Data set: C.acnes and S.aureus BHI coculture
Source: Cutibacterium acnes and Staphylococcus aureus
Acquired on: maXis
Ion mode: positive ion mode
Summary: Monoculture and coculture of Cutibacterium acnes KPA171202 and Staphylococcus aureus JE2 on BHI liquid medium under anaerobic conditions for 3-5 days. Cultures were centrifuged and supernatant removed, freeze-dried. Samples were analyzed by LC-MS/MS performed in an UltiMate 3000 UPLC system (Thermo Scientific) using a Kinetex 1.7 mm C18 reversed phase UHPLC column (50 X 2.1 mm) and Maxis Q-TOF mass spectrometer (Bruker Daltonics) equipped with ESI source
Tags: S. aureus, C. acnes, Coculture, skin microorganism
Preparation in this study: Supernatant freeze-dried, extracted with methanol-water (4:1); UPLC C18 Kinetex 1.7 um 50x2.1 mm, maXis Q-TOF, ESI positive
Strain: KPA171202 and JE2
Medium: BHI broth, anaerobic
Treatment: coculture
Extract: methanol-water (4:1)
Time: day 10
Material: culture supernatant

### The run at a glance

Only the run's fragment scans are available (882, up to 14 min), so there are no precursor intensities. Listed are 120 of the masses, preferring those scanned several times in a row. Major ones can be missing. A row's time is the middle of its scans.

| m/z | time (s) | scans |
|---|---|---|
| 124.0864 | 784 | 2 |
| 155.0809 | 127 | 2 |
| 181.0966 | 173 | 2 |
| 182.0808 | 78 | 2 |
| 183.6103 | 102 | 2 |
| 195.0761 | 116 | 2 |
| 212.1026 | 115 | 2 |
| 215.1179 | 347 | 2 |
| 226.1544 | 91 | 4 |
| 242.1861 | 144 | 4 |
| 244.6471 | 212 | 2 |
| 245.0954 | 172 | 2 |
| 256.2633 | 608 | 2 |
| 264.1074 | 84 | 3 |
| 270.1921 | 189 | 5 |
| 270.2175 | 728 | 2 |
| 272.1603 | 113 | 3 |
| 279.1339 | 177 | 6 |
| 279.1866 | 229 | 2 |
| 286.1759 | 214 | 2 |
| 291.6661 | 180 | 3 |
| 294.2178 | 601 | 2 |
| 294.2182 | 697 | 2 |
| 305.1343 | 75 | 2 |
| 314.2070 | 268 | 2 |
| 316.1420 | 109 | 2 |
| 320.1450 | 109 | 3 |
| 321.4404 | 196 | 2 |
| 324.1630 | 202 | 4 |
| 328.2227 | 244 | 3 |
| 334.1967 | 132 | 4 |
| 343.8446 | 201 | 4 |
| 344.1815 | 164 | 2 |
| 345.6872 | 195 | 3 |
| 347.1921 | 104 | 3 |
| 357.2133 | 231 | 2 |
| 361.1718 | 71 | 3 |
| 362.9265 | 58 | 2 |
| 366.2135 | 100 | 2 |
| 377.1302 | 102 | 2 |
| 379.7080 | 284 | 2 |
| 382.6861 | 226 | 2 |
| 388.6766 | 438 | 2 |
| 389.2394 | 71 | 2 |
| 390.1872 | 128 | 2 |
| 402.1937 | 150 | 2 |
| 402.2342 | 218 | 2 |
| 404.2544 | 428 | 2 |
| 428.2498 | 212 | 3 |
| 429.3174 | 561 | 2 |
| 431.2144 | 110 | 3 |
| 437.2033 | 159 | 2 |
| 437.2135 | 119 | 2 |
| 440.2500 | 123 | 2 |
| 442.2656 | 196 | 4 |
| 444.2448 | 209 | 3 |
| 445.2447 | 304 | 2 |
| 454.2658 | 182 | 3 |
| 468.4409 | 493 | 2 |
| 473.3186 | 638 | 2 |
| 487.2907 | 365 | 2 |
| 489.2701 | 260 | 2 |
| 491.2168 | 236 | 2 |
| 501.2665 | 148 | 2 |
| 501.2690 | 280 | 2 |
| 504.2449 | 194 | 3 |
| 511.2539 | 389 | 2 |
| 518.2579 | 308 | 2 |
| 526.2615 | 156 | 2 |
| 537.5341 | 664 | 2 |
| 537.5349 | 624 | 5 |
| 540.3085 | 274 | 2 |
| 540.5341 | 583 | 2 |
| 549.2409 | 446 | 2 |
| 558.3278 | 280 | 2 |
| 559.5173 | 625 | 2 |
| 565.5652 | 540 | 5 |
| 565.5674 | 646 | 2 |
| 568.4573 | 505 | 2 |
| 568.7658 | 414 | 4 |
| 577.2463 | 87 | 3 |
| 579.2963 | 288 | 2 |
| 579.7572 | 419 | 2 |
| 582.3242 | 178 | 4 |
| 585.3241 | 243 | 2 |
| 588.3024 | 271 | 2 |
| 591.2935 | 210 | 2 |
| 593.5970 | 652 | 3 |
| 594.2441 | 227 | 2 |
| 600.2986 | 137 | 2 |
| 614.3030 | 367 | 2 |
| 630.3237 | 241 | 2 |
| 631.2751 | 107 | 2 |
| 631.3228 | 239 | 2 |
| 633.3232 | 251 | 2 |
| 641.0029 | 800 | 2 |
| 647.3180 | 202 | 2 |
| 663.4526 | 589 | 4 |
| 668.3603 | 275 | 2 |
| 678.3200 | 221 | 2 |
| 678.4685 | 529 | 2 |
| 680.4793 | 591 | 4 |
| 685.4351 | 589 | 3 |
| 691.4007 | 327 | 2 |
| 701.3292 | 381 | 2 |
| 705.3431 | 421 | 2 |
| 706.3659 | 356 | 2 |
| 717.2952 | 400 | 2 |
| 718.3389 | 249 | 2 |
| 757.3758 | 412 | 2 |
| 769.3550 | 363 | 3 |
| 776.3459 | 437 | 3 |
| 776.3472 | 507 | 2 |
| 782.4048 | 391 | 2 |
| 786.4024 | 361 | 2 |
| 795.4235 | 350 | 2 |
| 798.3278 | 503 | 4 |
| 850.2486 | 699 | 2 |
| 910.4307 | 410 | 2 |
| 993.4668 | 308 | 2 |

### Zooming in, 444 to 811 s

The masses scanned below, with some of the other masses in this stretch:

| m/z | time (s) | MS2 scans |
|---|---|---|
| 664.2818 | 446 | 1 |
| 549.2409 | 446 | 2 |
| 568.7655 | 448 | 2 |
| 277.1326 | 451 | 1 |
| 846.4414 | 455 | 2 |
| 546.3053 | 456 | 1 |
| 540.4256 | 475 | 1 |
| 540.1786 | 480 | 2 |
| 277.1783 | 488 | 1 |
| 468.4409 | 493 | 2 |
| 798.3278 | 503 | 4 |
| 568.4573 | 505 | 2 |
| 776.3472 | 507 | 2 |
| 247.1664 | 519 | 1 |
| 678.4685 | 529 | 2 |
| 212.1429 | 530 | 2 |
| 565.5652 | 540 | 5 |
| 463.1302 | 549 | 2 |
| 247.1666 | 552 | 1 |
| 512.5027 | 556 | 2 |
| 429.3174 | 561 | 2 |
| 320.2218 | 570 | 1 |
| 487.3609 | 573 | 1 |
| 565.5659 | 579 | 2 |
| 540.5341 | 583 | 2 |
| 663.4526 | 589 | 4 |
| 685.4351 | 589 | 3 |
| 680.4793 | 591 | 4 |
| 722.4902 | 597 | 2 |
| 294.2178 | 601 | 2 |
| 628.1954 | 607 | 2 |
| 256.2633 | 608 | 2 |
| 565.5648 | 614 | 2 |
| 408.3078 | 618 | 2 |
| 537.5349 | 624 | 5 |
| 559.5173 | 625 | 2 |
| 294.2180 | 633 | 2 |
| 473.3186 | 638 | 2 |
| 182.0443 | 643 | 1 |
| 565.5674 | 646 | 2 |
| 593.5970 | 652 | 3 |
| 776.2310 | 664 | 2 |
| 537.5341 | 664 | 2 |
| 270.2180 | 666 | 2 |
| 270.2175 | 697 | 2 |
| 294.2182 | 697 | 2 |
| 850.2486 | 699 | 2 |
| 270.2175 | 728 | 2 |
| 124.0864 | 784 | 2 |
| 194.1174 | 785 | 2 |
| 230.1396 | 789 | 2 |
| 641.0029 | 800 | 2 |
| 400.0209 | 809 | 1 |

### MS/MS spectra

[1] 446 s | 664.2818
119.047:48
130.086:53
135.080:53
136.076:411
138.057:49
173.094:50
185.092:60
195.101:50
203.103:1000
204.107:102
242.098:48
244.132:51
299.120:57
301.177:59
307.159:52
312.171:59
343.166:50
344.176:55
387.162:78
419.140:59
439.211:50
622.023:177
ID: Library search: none. No confident formula. By mass alone: 136.076 C8H10NO+, 135.080 C9H11O+, 130.086 C6H12NO2+. Often a marker: 136.076 (tyrosine immonium); isomers are possible.

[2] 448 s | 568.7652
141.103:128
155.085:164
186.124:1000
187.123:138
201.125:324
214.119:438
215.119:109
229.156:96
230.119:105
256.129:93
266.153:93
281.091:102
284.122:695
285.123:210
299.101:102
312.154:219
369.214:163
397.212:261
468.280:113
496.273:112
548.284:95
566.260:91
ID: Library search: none. No confident formula. By mass alone: 155.085 C12H11+.

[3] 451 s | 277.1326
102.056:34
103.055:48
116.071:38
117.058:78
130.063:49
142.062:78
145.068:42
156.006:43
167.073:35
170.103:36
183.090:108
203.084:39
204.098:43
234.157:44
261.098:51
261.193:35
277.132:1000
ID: Best ion formula, uncertain: C18H17N2O+.

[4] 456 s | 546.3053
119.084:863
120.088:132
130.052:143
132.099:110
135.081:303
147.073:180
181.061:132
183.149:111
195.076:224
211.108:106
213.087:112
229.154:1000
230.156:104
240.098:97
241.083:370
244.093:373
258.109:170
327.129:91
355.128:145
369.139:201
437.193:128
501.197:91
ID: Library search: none. No confident formula. By mass alone: 119.084 C9H11+.

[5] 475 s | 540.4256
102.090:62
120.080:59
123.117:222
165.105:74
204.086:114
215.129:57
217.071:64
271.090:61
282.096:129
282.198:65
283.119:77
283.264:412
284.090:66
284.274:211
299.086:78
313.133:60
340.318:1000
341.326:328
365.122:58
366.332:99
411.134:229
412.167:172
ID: Best ion formula, uncertain: C31H58NO6+. (p = 0.73).
Assigned peaks:
102.090: C5H12NO+
120.080: C8H10N+
123.117: C9H15+
204.086: C8H14NO5+
217.071: C9H13O6+
340.318: C21H42NO2+

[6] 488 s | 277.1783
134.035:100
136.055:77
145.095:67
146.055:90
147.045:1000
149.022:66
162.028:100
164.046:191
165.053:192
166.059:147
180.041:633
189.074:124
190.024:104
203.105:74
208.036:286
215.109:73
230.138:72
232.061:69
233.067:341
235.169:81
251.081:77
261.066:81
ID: Best ion formula, uncertain: C17H25O3+. A better scan would help confirm this. Some main peaks are unassigned, so the spectrum may be mixed.

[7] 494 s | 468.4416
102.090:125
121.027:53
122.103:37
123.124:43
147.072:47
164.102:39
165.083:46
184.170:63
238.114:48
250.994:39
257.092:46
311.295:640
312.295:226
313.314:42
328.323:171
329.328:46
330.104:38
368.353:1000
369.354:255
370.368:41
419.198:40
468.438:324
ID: Ion formula C29H58NO3+; adduct and structure open. A better scan would help confirm this.

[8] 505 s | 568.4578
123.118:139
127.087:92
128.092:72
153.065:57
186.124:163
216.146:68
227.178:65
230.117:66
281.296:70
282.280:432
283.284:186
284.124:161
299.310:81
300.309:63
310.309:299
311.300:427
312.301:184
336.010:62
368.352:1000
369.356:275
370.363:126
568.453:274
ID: Likely formula C33H61NO6 ([M+H]+, ion C33H62NO6+). A better scan would help confirm this. (p = 0.78).
Chance of each structure for C33H61NO6 [M+H]+:
CCCCCCCCCCCCCCCCCC(=O)OCCN1C(C)(C)CC(OC(=O)CCC(=O)O)CC1(C)C (in silico): 0.15
other: 0.85
Assigned peaks:
227.178: C17H23+
230.117: C14H16NO2+
284.124: C14H20O6+•
310.309: C20H40NO+
368.352: C23H46NO2+
568.453: C33H62NO6+ (precursor)

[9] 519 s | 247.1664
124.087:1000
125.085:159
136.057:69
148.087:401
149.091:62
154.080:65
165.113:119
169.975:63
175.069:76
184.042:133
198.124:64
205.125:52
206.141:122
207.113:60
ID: Ion formula C12H19N6+; adduct and structure open. A better scan would help confirm this. (p = 0.97).
Assigned peaks:
124.087: C6H10N3+ (C6H9N3 lost)
148.087: C8H10N3+ (C4H9N3 lost)
165.113: C8H13N4+ (C4H6N2 lost)

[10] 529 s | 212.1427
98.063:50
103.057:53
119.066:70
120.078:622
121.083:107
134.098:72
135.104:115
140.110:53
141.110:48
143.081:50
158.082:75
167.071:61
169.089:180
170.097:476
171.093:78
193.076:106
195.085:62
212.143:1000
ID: Ion formula C15H18N+; adduct and structure open. A better scan would help confirm this.

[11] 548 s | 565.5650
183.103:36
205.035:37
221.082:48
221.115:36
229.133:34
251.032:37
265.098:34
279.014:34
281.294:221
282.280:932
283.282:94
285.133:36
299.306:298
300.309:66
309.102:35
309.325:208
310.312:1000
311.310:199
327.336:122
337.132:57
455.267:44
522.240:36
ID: Ion formula C36H73N2O2+; adduct and structure open. A better scan would help confirm this.

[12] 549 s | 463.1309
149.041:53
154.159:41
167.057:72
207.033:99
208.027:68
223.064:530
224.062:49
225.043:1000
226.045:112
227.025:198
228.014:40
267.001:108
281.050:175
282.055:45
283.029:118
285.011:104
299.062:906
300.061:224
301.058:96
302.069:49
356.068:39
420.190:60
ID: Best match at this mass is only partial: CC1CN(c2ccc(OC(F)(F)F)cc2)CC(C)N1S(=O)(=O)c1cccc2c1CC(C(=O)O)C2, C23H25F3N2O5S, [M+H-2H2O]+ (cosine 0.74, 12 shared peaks). No confident formula.

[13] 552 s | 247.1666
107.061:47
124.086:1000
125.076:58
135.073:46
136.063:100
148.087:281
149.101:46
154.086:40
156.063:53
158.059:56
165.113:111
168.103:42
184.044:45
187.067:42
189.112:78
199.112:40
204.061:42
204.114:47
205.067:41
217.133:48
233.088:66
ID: Best ion formula, uncertain: C12H19N6+. A better scan would help confirm this. (p = 0.90).
Assigned peaks:
124.086: C6H10N3+ (C6H9N3 lost)
148.087: C8H10N3+ (C4H9N3 lost)
165.113: C8H13N4+ (C4H6N2 lost)
189.112: C10H13N4+ (C2H6N2 lost)

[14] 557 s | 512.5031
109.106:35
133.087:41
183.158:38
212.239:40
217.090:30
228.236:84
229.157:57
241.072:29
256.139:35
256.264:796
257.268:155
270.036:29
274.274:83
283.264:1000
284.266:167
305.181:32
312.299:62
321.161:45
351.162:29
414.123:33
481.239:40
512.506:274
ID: Ion formula C32H66NO3+; adduct and structure open. A better scan would help confirm this.

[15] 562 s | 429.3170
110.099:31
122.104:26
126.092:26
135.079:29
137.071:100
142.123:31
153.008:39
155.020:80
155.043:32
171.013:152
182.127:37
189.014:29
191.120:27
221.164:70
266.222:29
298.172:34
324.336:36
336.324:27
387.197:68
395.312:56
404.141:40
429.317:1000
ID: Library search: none. No confident formula. By mass alone: 137.071 C7H9N2O+.

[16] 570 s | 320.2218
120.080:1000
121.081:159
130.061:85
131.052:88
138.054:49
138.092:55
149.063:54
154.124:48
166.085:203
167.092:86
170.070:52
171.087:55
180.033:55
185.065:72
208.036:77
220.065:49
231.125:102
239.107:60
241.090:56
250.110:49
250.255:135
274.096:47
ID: Likely Phe-C10:0, CCCCCCCCCC(=O)NC(Cc1ccccc1)C(=O)O or a close isomer (C19H29NO3, [M+H]+). (p = 0.79). Class: Carboxylic acids and derivatives.
Chance of each structure for C19H29NO3 [M+H]+:
Phe-C10:0, CCCCCCCCCC(=O)NC(Cc1ccccc1)C(=O)O: 0.40
2-(3,7-dimethyloctanoylamino)-3-phenylpropanoic acid, CC(C)CCCC(C)CC(=O)NC(Cc1ccccc1)C(=O)O: 0.06
other: 0.54
Assigned peaks:
120.080: C8H10N+
138.054: C7H8NO2+ (C12H22O lost)
166.085: C9H12NO2+ (C10H18O lost)
231.125: C14H17NO2+•

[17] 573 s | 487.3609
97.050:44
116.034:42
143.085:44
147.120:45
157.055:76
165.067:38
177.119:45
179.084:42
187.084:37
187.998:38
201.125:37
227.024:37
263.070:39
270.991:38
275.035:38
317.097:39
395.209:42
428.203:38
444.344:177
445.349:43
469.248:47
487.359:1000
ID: Best ion formula, uncertain: C25H52NaO7+. Another ion of the same compound would help confirm this.

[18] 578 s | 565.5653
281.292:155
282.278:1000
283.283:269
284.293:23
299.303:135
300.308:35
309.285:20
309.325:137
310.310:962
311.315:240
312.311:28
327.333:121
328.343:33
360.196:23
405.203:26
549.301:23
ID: Likely N-[2-(hexadecanoylamino)ethyl]octadecanamide, CCCCCCCCCCCCCCCCCC(=O)NCCNC(=O)CCCCCCCCCCCCCCC or a close isomer (C36H72N2O2, [M+H]+). (p = 0.73). Class: Fatty Acyls.
Assigned peaks:
282.278: C18H36NO+
299.303: C18H39N2O+
309.325: C20H41N2+
310.310: C20H40NO+

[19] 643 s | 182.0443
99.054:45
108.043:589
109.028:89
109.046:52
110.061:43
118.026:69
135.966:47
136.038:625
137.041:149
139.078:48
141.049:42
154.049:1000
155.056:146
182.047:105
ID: Likely formula C8H7NO4 ([M+H]+, ion C8H8NO4+). (p = 0.94).
Assigned peaks:
108.043: C6H6NO+ (C2H2O3 lost)
109.028: C6H5O2+ (C2H3NO2 lost)
136.038: C7H6NO2+ (CH2O2 lost)
154.049: C7H8NO3+ (CO lost)

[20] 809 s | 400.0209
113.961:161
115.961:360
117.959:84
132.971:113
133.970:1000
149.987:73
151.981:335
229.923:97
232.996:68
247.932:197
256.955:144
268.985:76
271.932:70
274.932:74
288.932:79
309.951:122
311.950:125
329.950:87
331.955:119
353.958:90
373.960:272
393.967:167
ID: Likely inorganic or metal-containing ion. (p = 0.65)

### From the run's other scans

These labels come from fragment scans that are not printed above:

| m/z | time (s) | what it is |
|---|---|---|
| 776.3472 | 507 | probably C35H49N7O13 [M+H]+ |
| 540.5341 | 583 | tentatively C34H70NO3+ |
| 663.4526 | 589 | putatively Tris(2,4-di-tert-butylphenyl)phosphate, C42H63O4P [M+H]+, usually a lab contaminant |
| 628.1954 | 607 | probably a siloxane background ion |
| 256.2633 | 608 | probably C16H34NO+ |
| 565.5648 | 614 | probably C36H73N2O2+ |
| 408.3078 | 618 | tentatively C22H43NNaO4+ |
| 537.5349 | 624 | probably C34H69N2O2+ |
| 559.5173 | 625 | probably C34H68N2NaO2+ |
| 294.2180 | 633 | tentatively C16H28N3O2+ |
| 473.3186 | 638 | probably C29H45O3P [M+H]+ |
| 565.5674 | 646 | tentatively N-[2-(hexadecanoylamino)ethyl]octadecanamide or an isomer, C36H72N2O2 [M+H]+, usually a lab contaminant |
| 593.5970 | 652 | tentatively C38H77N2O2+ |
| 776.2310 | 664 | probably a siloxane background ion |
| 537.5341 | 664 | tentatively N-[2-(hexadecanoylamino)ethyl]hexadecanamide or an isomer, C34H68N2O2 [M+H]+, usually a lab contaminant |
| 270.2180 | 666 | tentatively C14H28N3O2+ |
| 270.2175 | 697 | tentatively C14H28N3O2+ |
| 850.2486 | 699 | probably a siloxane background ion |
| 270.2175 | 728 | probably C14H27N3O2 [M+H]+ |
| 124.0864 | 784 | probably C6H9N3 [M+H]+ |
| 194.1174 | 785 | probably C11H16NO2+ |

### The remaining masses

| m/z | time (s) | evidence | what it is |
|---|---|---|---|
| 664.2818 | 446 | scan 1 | unlabelled |
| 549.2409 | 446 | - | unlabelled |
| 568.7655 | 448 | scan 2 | unlabelled |
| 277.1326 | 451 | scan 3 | tentatively C18H17N2O+ |
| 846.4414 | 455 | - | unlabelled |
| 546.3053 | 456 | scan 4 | unlabelled |
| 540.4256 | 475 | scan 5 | tentatively C31H58NO6+ |
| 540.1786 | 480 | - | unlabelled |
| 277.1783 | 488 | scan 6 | tentatively C17H25O3+ (the spectrum may be mixed) |
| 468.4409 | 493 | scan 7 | probably C29H58NO3+ |
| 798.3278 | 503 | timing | probably [M+Na]+ of the molecule that gives 776.3472 (C35H49N7O13) |
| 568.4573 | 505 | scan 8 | probably C33H61NO6 [M+H]+ |
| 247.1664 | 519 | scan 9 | probably C12H19N6+ |
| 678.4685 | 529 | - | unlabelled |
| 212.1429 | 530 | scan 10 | probably C15H18N+ |
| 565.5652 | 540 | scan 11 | probably C36H73N2O2+ |
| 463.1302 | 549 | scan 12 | unlabelled |
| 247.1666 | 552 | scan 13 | tentatively C12H19N6+ |
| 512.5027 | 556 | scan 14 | probably C32H66NO3+ |
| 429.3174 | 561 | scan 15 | unlabelled |
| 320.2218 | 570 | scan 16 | likely Phe-C10:0 or an isomer, C19H29NO3 [M+H]+ |
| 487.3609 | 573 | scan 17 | tentatively C25H52NaO7+ |
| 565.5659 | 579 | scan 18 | likely N-[2-(hexadecanoylamino)ethyl]octadecanamide or an isomer, C36H72N2O2 [M+H]+, usually a lab contaminant |
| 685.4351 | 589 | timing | probably [M+Na]+ of the molecule that gives 663.4526 (putatively Tris(2,4-di-tert-butylphenyl)phosphate), usually a lab contaminant |
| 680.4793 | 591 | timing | probably [M+NH4]+ of the molecule that gives 663.4526 (putatively Tris(2,4-di-tert-butylphenyl)phosphate), usually a lab contaminant |
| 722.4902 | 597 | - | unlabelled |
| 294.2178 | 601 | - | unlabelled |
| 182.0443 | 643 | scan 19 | probably C8H7NO4 [M+H]+ |
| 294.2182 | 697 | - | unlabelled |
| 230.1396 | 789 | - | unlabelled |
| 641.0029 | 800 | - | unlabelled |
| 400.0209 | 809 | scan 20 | probably an inorganic or metal-containing ion |

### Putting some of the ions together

- At 507 s, 2 masses probably come from one molecule, C35H49N7O13: 776.3472 [M+H]+ and 798.3278 [M+Na]+.
- At 589 s, 3 masses probably come from one molecule, putatively Tris(2,4-di-tert-butylphenyl)phosphate (C42H63O4P), usually a lab contaminant: 663.4526 [M+H]+, 685.4351 [M+Na]+ and 680.4793 [M+NH4]+.